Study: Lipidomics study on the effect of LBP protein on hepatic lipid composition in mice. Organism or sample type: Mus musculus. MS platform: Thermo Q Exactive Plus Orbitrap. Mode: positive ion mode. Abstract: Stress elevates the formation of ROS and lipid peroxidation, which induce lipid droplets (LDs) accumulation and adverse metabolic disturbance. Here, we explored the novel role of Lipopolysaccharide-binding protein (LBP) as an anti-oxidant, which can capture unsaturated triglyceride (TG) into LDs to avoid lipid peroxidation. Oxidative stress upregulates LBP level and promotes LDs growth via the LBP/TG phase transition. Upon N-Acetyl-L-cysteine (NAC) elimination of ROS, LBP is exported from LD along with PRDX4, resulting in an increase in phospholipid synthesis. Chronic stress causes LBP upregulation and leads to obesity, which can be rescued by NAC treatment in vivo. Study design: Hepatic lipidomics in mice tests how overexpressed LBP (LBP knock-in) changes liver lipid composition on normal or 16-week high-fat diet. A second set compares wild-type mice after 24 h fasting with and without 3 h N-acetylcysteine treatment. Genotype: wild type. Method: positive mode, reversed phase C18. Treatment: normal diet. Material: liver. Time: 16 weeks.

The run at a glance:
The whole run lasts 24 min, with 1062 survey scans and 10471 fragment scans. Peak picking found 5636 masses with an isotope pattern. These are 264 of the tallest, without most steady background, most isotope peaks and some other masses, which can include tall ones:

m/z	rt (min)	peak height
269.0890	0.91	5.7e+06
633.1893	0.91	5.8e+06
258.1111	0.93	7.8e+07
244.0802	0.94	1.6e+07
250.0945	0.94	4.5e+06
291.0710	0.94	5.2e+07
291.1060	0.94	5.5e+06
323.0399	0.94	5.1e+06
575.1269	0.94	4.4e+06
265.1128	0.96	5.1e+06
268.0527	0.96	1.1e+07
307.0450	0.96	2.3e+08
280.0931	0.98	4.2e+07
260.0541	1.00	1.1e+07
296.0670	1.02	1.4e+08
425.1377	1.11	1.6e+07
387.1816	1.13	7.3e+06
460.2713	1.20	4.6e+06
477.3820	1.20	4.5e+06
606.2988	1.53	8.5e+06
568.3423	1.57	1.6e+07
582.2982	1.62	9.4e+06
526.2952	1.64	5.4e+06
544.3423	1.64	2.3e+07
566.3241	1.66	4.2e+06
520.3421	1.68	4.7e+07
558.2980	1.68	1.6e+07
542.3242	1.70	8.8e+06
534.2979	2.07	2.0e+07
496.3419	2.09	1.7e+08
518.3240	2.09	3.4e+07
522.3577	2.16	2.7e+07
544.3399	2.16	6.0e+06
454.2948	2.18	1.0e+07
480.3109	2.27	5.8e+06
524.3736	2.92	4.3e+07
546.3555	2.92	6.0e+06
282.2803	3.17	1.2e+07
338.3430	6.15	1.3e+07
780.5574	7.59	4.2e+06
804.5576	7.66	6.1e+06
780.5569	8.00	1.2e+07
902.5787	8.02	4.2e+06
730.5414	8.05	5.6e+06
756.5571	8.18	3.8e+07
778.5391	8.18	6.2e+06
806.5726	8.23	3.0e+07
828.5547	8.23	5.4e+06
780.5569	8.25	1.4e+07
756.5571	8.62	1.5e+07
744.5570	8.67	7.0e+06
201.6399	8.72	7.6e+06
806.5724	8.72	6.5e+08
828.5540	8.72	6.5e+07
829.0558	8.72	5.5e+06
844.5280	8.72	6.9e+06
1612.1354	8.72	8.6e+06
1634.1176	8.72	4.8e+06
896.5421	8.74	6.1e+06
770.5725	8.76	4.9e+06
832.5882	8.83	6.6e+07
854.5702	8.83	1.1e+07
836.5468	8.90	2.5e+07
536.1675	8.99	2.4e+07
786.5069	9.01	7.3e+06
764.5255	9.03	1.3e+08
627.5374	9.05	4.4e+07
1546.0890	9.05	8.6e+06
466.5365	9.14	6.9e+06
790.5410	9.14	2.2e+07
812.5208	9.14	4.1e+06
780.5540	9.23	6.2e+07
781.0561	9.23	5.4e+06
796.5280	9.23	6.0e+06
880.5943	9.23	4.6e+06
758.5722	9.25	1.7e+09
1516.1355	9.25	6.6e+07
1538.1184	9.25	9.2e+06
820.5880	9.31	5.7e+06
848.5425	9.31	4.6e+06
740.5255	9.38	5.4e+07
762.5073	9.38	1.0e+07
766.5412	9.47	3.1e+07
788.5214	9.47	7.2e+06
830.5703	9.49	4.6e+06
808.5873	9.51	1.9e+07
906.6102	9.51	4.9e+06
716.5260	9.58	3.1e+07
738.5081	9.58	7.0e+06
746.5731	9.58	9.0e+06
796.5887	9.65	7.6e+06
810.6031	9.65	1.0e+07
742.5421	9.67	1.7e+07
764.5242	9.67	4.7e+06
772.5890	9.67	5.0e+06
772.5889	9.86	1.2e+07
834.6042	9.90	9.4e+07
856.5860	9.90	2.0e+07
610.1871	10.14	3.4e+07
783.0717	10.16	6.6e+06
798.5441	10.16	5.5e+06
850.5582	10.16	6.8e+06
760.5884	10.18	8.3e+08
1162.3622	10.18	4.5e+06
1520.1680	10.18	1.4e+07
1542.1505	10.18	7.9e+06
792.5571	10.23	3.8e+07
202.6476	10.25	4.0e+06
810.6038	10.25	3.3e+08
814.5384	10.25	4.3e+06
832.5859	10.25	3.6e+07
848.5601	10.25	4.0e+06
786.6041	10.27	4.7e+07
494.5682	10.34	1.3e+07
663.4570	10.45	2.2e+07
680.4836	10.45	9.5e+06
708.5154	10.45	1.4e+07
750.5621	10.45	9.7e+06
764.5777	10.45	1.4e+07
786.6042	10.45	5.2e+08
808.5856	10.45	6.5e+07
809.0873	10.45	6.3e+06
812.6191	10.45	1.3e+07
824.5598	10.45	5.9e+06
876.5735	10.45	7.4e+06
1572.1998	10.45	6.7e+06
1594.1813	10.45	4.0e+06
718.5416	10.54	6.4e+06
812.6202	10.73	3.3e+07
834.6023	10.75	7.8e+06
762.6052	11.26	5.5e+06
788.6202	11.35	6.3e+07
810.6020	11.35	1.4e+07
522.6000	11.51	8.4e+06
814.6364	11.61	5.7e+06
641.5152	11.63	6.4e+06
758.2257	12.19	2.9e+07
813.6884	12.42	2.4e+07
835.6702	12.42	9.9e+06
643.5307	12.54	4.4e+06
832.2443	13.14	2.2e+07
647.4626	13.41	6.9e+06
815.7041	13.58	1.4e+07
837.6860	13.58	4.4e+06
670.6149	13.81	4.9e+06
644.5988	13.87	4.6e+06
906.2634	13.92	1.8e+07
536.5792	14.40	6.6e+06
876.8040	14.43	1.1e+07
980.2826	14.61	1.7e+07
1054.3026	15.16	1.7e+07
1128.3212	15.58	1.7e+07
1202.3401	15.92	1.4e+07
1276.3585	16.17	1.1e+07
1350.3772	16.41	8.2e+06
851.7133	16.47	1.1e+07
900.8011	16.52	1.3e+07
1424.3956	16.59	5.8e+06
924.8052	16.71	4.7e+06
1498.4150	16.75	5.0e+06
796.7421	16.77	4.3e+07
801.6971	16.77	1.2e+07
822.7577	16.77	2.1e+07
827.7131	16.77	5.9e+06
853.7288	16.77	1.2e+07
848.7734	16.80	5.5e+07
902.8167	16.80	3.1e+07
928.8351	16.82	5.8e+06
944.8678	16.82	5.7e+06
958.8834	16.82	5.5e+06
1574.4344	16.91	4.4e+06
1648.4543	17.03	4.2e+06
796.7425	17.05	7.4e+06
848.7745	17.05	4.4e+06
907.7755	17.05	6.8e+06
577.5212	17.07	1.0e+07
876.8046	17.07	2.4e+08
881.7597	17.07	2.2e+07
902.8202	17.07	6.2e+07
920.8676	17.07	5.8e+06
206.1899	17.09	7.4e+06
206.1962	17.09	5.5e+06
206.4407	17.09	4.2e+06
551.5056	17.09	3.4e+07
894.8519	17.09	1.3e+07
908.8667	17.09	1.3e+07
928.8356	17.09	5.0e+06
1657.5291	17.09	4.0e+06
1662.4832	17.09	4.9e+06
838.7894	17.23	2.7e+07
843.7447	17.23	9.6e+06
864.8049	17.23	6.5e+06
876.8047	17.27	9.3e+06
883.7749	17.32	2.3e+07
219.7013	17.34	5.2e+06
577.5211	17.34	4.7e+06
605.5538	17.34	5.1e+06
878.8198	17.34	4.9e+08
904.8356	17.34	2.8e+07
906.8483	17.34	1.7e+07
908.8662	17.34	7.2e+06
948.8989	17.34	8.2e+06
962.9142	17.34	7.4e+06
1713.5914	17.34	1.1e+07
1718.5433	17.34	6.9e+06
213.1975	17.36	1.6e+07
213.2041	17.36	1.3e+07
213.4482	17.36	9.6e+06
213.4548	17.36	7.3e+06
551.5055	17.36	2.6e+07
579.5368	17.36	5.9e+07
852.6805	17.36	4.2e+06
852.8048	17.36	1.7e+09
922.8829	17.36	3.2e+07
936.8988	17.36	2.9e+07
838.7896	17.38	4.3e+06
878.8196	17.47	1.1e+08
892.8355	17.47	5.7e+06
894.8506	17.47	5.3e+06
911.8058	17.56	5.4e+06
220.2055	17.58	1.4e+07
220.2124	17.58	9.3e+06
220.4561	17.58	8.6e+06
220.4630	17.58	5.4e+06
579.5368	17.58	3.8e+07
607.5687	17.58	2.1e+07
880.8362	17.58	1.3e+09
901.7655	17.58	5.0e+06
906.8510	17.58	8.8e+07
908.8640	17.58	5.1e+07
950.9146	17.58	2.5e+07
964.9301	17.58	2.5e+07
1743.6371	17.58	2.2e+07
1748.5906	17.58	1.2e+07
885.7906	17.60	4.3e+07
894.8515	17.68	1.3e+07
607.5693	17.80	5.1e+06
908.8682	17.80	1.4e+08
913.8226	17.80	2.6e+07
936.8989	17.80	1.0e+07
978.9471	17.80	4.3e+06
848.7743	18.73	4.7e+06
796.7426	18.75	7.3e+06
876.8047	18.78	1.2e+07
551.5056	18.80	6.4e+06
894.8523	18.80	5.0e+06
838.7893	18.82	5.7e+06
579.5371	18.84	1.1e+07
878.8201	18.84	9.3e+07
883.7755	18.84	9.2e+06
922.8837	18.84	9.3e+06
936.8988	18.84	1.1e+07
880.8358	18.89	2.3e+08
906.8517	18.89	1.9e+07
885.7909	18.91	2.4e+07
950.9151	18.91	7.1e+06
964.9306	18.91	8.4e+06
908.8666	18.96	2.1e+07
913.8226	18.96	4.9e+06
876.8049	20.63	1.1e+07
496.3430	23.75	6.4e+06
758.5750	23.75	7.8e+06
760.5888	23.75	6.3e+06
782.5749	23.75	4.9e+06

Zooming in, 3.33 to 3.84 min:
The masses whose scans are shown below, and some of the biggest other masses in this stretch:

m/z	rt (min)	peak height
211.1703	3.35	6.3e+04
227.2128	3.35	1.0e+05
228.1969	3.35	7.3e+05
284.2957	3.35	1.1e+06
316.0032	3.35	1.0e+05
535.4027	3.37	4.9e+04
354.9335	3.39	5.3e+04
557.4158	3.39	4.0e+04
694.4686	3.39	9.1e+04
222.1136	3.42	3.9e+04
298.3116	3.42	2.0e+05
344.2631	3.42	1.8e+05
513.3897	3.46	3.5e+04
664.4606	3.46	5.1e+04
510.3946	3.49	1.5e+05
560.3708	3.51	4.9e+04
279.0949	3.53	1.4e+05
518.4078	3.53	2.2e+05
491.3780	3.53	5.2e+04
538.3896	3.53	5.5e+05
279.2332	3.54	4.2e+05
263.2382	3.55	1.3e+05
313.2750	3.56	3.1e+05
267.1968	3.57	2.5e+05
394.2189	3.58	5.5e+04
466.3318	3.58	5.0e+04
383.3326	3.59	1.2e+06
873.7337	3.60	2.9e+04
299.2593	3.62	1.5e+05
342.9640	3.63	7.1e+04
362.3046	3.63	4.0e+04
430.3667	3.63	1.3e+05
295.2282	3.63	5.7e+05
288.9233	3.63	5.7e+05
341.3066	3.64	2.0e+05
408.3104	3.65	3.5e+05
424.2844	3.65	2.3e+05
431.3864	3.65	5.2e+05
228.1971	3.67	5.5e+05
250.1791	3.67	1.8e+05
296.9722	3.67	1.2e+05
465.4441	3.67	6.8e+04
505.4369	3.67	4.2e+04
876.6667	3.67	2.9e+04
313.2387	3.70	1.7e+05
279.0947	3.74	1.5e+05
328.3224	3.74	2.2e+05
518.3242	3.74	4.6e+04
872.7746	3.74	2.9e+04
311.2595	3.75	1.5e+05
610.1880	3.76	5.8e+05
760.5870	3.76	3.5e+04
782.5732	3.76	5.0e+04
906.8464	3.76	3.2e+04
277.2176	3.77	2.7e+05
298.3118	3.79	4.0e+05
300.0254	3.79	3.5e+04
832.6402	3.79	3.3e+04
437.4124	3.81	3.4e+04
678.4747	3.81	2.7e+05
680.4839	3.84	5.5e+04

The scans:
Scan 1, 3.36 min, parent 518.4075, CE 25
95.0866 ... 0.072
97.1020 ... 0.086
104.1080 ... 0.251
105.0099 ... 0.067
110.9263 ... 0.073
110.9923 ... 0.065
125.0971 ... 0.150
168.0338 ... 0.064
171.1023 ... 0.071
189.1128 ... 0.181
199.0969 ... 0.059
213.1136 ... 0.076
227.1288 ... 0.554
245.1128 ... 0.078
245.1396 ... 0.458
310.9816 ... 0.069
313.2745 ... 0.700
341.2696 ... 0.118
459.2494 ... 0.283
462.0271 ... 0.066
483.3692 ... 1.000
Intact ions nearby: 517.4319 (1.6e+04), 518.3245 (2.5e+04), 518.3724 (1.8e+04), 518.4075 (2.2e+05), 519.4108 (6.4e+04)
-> Ion formula probably C28H56NO7+. This spectrum alone may not be enough to confirm it.

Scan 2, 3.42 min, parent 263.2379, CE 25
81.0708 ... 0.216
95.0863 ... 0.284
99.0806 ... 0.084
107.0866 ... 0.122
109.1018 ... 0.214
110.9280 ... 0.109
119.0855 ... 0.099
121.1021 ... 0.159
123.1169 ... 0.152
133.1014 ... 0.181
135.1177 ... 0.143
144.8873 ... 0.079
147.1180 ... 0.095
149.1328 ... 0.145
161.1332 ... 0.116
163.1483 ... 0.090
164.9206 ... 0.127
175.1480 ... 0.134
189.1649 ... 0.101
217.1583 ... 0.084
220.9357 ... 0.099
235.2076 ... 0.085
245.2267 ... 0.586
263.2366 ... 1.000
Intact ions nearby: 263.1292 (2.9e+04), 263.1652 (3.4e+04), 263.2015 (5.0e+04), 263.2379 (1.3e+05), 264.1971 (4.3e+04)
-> Losses from the precursor: C2H4 to 235.2076. By mass alone: 147.1180 C11H15+, 135.1177 C10H15+, 121.1021 C9H13+, 109.1018 C8H13+, 107.0866 C8H11+, 95.0863 C7H11+, 81.0708 C6H9+. No formula scored well. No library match.

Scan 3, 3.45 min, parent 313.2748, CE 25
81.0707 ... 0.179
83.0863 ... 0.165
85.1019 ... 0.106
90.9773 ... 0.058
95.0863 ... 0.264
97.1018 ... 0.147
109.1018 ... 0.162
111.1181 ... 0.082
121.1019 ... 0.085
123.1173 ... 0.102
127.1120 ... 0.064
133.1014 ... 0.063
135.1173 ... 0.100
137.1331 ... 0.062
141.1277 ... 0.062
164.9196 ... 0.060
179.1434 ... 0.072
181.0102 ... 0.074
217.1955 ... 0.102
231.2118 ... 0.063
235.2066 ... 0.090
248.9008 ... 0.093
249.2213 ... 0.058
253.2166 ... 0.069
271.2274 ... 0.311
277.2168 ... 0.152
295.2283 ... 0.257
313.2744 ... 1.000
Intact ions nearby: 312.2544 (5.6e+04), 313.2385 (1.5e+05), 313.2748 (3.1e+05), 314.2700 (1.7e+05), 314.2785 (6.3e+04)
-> By mass alone: 137.1331 C10H17+, 123.1173 C9H15+, 111.1181 C8H15+, 109.1018 C8H13+, 97.1018 C7H13+, 95.0863 C7H11+, 85.1019 C6H13+, 83.0863 C6H11+, 81.0707 C6H9+. No formula scored well. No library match.

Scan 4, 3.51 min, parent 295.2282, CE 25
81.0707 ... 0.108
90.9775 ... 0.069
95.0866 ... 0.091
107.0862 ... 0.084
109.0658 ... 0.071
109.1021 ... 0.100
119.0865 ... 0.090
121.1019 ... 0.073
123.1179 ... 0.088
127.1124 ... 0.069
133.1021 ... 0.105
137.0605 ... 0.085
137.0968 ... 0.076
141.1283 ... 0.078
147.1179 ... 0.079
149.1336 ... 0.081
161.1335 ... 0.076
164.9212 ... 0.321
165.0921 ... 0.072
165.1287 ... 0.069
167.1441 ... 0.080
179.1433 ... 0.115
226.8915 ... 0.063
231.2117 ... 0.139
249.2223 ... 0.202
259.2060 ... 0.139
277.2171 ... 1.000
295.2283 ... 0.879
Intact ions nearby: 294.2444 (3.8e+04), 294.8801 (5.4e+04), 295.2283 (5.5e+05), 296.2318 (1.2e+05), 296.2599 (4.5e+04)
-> The ion is C18H31O3+.

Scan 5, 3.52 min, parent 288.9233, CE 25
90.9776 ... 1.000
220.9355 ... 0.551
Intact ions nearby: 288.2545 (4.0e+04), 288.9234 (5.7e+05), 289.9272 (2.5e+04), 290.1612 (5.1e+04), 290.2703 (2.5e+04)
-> Reads as inorganic or metal-containing ion. This scan alone may not settle the call. Estimated probability 0.78.

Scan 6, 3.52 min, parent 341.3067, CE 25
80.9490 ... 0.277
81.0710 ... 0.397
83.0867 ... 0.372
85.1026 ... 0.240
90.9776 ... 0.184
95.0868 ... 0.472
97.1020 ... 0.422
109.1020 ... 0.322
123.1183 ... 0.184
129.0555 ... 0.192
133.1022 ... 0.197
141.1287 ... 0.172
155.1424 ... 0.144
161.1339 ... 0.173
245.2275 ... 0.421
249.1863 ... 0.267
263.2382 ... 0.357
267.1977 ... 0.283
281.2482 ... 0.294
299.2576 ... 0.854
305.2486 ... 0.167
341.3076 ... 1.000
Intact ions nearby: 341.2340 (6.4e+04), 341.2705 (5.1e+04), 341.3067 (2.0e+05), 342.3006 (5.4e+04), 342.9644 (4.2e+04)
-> Ion formula probably C21H41O3+.

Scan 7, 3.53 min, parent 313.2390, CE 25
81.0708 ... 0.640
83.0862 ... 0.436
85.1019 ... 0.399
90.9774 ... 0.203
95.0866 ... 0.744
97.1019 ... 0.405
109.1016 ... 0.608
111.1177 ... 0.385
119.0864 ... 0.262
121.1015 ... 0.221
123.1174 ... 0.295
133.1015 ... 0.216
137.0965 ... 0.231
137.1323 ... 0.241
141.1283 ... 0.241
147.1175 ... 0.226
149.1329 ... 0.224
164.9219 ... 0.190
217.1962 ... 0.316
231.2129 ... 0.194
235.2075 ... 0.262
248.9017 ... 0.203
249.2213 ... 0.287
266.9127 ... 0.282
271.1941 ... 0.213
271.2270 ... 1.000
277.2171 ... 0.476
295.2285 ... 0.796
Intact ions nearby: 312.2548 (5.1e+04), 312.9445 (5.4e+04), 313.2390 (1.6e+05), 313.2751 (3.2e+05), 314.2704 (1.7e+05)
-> The ion is C18H33O4+. Estimated probability 0.98. The spectrum may be mixed.
Annotated peaks: 81.0708 = C6H9+; 83.0862 = C6H11+; 85.1019 = C6H13+; 95.0866 = C7H11+; 97.1019 = C7H13+; 109.1016 = C8H13+; 111.1177 = C8H15+; 119.0864 = C9H11+; 121.1015 = C9H13+; 123.1174 = C9H15+; 133.1015 = C10H13+; 137.0965 = C9H13O+; 141.1283 = C9H17O+; 147.1175 = C11H15+; 149.1329 = C11H17+; 217.1962 = C16H25+; 231.2129 = C17H27+; 235.2075 = C16H27O+ (C2H6O3 lost); 295.2285 = C18H31O3+ (H2O lost)

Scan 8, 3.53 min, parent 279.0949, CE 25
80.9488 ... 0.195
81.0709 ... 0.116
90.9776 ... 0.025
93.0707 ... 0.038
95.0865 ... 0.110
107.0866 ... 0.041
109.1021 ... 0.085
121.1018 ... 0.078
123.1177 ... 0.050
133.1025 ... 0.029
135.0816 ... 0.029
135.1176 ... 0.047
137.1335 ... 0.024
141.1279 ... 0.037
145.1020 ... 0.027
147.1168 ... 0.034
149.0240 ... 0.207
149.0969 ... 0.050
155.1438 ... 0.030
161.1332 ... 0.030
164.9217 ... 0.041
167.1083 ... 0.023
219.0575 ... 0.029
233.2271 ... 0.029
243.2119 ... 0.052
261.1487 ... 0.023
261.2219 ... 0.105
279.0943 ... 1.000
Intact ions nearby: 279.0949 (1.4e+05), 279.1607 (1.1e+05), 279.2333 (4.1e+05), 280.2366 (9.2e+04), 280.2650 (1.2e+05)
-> By mass alone: 95.0865 C7H11+, 93.0707 C7H9+, 81.0709 C6H9+. No formula scored well. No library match. The spectrum may be mixed.

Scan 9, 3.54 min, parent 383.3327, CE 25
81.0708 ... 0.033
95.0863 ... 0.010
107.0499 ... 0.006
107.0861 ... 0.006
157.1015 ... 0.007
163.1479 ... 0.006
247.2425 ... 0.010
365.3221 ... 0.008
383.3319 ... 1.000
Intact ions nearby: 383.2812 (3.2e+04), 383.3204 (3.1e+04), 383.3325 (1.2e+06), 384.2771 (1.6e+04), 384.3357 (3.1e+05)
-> [M+H]+ of C27H42O; best candidate, uncertain: 3,5-cholestadien-7-one, CC(C)CCCC(C)C1CCC2C3C(=O)C=C4C=CCCC4(C)C3CCC12C. Estimated probability 0.51. Class: Steroids and steroid derivatives.
Possible structures (probability): 0.51 3,5-cholestadien-7-one, CC(C)CCCC(C)C1CCC2C3C(=O)C=C4C=CCCC4(C)C3CCC12C as [M+H]+; 0.13 CC(C)CCCC(C)C1CCC2C3=CC=C4CC(=O)CCC4(C)C3CCC21C as [M+H]+; 0.04 7-Oxocholesterol, CC(C)CCCC(C)C1CCC2C3C(=O)C=C4CC(O)CCC4(C)C3CCC12C as [M+H-H2O]+; 0.04 CC(C)CCCC(C)C1CCC2C3C(C=O)=C4C=CCCC4(C)C3CCC12C as [M+H]+; 0.28 other
Annotated peaks: 81.0708 = C6H9+; 95.0863 = C7H11+; 107.0499 = C7H7O+; 107.0861 = C8H11+; 365.3221 = C27H41+ (H2O lost); 383.3319 = C27H43O+ precursor

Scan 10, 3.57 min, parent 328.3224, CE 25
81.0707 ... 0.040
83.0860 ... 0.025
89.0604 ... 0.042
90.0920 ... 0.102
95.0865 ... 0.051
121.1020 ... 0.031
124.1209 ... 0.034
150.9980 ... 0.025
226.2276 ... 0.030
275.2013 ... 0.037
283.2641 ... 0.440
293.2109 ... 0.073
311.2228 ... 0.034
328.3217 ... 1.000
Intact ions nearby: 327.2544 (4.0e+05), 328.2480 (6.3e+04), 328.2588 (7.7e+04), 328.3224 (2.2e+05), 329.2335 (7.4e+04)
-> By mass alone: 121.1020 C9H13+, 95.0865 C7H11+, 90.0920 C4H12NO+, 89.0604 C4H9O2+, 83.0860 C6H11+, 81.0707 C6H9+. No formula scored well. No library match. The spectrum may be mixed.

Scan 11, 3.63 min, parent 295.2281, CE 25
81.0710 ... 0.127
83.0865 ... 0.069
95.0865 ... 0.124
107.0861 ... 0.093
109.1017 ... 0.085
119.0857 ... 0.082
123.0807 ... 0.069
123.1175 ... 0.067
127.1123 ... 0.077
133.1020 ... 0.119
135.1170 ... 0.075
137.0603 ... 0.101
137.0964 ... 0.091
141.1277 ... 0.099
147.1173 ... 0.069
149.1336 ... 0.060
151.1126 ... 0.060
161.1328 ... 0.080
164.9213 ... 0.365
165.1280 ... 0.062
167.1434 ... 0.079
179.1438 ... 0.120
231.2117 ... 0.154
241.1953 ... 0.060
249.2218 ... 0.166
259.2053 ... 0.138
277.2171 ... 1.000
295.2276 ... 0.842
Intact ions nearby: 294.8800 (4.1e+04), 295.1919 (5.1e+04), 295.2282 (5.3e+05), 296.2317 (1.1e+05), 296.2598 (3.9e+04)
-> The ion is C18H31O3+. This scan alone may not settle the call.

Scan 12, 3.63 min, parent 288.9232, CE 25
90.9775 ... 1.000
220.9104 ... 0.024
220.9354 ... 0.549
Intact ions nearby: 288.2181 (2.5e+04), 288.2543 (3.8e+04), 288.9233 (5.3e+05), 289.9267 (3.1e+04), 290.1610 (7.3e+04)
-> Reads as inorganic or metal-containing ion. Estimated probability 0.80.

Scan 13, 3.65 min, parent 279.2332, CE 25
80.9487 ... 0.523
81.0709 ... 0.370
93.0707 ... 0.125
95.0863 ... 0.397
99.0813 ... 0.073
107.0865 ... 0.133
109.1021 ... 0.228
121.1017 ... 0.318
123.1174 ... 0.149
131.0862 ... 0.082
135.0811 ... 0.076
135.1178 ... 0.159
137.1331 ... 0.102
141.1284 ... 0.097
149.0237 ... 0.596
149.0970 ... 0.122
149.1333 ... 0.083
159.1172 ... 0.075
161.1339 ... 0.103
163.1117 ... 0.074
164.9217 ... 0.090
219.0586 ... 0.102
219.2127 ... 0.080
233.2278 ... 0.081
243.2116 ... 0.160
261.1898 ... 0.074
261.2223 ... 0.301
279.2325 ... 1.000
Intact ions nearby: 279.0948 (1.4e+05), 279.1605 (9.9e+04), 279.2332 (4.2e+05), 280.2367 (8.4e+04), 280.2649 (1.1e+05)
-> The ion is C18H31O2+. Estimated probability 1.00. Class: Fatty Acyls.
Annotated peaks: 81.0709 = C6H9+; 93.0707 = C7H9+; 95.0863 = C7H11+; 99.0813 = C6H11O+; 107.0865 = C8H11+; 109.1021 = C8H13+; 121.1017 = C9H13+; 123.1174 = C9H15+; 131.0862 = C10H11+; 135.0811 = C9H11O+; 135.1178 = C10H15+; 137.1331 = C10H17+; 141.1284 = C9H17O+; 149.0970 = C10H13O+; 149.1333 = C11H17+; 161.1339 = C12H17+; 219.2127 = C16H27+ (C2H4O2 lost); 233.2278 = C17H29+ (CH2O2 lost); 279.2325 = C18H31O2+ precursor

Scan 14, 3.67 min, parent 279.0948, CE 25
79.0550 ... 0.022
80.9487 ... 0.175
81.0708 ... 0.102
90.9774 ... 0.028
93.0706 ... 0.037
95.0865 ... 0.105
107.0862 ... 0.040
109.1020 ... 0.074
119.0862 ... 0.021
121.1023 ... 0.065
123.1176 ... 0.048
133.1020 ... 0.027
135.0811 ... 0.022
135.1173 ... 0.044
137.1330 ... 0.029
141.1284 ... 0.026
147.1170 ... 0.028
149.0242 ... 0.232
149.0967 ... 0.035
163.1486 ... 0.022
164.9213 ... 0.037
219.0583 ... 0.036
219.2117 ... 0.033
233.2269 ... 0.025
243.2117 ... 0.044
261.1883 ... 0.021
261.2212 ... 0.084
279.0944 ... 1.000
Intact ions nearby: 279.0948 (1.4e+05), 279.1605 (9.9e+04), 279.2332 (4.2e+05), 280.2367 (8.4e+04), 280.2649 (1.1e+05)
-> Ion formula probably C18H16OP+. This spectrum alone may not be enough to confirm it. The spectrum may be mixed.

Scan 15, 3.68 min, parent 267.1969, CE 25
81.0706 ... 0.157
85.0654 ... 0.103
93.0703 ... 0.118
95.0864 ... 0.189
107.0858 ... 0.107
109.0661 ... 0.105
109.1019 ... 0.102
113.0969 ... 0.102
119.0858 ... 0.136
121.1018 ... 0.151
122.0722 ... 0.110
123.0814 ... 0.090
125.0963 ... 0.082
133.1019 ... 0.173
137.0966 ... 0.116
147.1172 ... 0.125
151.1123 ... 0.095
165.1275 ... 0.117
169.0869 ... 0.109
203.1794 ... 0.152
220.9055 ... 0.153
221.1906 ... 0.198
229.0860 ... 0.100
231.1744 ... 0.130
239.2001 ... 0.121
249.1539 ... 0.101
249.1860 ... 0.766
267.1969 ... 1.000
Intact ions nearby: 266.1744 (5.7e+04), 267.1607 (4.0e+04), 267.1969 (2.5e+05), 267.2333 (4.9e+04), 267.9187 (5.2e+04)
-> The ion is C16H27O3+. Estimated probability 1.00.
Annotated peaks: 81.0706 = C6H9+; 85.0654 = C5H9O+; 93.0703 = C7H9+; 95.0864 = C7H11+; 107.0858 = C8H11+; 109.0661 = C7H9O+; 109.1019 = C8H13+; 113.0969 = C7H13O+; 119.0858 = C9H11+; 121.1018 = C9H13+; 123.0814 = C8H11O+; 125.0963 = C8H13O+; 133.1019 = C10H13+; 137.0966 = C9H13O+; 147.1172 = C11H15+; 151.1123 = C10H15O+; 169.0869 = C9H13O3+ (C7H14 lost); 267.1969 = C16H27O3+ precursor

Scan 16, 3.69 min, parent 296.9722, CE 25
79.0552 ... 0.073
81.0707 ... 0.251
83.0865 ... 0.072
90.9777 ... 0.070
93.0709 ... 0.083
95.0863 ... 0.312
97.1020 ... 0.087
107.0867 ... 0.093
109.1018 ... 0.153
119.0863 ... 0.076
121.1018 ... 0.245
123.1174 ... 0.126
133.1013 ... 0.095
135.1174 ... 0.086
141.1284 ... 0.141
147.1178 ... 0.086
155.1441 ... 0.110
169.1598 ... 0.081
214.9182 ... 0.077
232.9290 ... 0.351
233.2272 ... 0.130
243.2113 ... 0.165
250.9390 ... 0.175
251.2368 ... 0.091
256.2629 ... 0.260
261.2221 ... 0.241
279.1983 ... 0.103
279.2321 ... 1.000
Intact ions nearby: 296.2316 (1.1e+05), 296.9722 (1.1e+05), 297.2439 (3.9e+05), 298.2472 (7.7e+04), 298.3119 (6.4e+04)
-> By mass alone: 95.0863 C7H11+, 93.0709 C7H9+, 83.0865 C6H11+, 81.0707 C6H9+, 79.0552 C6H7+. No formula scored well. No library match. The spectrum may be mixed.

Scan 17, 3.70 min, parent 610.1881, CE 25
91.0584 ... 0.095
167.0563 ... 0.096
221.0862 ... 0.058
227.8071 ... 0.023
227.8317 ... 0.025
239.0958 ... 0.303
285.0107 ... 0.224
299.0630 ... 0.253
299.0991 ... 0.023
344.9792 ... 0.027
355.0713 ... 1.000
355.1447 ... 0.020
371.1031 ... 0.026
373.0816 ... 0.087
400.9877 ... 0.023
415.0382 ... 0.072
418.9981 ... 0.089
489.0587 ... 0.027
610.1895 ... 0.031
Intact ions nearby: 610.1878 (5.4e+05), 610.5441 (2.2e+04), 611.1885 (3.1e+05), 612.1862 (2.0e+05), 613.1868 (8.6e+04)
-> Reads as siloxane background ion. Estimated probability 0.95.

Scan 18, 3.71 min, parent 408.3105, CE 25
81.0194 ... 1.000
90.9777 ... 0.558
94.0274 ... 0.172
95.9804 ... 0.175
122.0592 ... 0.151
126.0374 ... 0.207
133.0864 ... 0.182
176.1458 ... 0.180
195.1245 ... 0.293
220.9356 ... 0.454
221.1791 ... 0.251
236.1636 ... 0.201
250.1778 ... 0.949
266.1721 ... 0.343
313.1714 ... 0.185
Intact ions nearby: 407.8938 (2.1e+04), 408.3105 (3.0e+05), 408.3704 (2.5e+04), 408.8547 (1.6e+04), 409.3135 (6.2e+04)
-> Ion formula probably C22H43NNaO4+. Another ion of the same compound would help confirm this.

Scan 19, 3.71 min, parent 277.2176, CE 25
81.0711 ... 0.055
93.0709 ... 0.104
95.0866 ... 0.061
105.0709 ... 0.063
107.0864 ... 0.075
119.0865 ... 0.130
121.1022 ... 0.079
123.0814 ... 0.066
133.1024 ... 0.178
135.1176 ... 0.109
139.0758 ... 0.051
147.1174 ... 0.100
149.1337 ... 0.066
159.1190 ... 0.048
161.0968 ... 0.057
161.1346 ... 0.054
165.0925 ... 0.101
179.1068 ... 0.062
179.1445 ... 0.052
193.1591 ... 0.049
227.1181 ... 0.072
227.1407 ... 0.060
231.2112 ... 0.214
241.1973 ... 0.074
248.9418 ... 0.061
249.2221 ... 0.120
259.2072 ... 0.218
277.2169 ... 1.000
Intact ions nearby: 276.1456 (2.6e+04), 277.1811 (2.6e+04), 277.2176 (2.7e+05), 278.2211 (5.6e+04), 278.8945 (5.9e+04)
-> Losses from the precursor: H2O to 259.2072, 2 H2O to 241.1973. By mass alone: 149.1337 C11H17+, 135.1176 C10H15+, 133.1024 C10H13+, 123.0814 C8H11O+, 121.1022 C9H13+, 119.0865 C9H11+, 107.0864 C8H11+, 105.0709 C8H9+, 95.0866 C7H11+, 93.0709 C7H9+, 81.0711 C6H9+. No formula scored well. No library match.

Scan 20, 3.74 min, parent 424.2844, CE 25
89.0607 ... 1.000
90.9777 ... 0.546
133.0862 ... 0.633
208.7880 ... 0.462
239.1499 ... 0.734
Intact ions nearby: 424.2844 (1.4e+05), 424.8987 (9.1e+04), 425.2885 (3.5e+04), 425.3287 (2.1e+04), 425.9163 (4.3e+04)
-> Ion formula probably C22H43KNO4+. Another ion of the same compound would help confirm this.

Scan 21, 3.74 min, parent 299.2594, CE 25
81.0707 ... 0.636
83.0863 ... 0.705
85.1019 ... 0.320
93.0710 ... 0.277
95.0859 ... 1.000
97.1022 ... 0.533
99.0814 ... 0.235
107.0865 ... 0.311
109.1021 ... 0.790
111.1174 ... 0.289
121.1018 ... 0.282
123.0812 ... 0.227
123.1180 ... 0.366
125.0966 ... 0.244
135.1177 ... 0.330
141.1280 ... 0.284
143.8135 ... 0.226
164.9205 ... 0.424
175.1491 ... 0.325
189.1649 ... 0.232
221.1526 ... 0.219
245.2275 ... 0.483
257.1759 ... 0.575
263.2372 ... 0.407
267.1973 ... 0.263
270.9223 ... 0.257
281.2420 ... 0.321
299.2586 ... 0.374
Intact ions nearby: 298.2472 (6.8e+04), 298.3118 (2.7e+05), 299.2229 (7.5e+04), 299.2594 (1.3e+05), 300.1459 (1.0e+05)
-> Probably FA 18:1;O, C18H34O3, as [M+H]+. Estimated probability 0.83. The spectrum may be mixed.
Annotated peaks: 81.0707 = C6H9+; 83.0863 = C6H11+; 85.1019 = C6H13+; 93.0710 = C7H9+; 95.0859 = C7H11+; 97.1022 = C7H13+; 99.0814 = C6H11O+; 107.0865 = C8H11+; 109.1021 = C8H13+; 111.1174 = C8H15+; 121.1018 = C9H13+; 123.0812 = C8H11O+; 123.1180 = C9H15+; 125.0966 = C8H13O+; 135.1177 = C10H15+; 141.1280 = C9H17O+; 299.2586 = C18H35O3+ precursor

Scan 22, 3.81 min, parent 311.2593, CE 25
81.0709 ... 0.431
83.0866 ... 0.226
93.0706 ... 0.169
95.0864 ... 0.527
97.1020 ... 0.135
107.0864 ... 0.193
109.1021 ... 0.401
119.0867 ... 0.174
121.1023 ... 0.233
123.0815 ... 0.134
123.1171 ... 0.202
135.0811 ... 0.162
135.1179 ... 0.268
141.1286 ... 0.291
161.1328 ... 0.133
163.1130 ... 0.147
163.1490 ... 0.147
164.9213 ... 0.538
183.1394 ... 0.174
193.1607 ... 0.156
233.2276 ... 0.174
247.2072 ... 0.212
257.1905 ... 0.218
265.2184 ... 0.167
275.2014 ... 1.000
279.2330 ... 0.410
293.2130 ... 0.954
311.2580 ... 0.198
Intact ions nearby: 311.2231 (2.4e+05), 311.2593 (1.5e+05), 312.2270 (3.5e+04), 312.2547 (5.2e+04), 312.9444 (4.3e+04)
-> The ion is C19H35O3+. Another ion of the same compound would help confirm this. Estimated probability 0.97. The spectrum may be mixed.
Annotated peaks: 81.0709 = C6H9+; 83.0866 = C6H11+; 93.0706 = C7H9+; 95.0864 = C7H11+; 97.1020 = C7H13+; 107.0864 = C8H11+; 109.1021 = C8H13+; 119.0867 = C9H11+; 121.1023 = C9H13+; 123.0815 = C8H11O+; 123.1171 = C9H15+; 135.0811 = C9H11O+; 135.1179 = C10H15+; 141.1286 = C9H17O+; 163.1130 = C11H15O+; 163.1490 = C12H19+; 183.1394 = C11H19O2+; 193.1607 = C13H21O+; 233.2276 = C17H29+ (C2H6O3 lost); 247.2072 = C17H27O+; 265.2184 = C17H29O2+ (C2H6O lost); 311.2580 = C19H35O3+ precursor

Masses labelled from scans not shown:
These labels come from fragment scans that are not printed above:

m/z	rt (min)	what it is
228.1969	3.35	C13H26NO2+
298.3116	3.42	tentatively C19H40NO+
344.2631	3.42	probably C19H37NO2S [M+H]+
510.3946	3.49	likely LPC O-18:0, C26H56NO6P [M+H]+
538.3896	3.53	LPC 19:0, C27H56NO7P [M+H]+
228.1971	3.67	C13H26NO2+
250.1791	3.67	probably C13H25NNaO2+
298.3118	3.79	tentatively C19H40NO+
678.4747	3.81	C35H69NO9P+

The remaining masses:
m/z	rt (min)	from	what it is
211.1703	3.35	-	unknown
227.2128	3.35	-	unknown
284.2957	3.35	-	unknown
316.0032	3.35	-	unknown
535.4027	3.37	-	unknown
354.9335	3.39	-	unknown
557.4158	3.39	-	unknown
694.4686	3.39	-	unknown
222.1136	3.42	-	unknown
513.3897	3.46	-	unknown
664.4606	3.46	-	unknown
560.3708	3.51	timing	probably [M+Na]+ of the molecule that gives 538.3896 (LPC 19:0)
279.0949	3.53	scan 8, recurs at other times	unknown (perhaps background, or a peak's tail)
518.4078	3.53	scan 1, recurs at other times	tentatively C28H56NO7+ (perhaps background, or a peak's tail)
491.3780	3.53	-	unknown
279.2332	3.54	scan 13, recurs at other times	C18H31O2+ (perhaps background, or a peak's tail)
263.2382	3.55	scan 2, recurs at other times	unknown (perhaps background, or a peak's tail)
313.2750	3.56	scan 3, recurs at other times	unknown (perhaps background, or a peak's tail)
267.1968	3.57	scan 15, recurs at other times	C16H27O3+ (perhaps background, or a peak's tail)
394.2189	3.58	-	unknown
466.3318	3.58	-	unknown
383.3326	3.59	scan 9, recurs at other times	tentatively 3,5-cholestadien-7-one, C27H42O [M+H]+ (perhaps background, or a peak's tail)
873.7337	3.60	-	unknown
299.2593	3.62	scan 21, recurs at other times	likely FA 18:1;O, C18H34O3 [M+H]+ (the spectrum may be mixed) (perhaps background, or a peak's tail)
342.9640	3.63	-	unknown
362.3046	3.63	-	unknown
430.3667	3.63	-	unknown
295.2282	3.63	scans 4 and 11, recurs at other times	probably C18H31O3+ (perhaps background, or a peak's tail)
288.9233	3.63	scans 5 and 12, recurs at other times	probably an inorganic or metal-containing ion (perhaps background, or a peak's tail)
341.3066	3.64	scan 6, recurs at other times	tentatively C21H41O3+ (perhaps background, or a peak's tail)
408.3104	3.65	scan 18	tentatively C22H43NNaO4+
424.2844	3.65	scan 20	tentatively C22H43KNO4+
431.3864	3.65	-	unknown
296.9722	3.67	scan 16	unknown
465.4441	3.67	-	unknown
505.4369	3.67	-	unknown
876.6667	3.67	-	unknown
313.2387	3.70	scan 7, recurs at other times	C18H33O4+ (the spectrum may be mixed) (perhaps background, or a peak's tail)
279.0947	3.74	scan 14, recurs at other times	tentatively C18H16OP+ (the spectrum may be mixed) (perhaps background, or a peak's tail)
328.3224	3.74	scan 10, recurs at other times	unknown (perhaps background, or a peak's tail)
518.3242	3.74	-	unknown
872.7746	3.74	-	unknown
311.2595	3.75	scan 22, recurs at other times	probably C19H35O3+ (the spectrum may be mixed) (perhaps background, or a peak's tail)
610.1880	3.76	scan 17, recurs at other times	probably a siloxane background ion (perhaps background, or a peak's tail)
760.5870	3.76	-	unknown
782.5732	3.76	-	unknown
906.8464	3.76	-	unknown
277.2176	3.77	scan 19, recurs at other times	unknown (perhaps background, or a peak's tail)
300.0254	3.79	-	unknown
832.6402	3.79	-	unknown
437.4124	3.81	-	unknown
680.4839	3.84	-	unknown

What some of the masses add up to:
- At 3.53 min, 2 masses probably come from one molecule, LPC 19:0 (C27H56NO7P): 538.3896 [M+H]+ and 560.3708 [M+Na]+.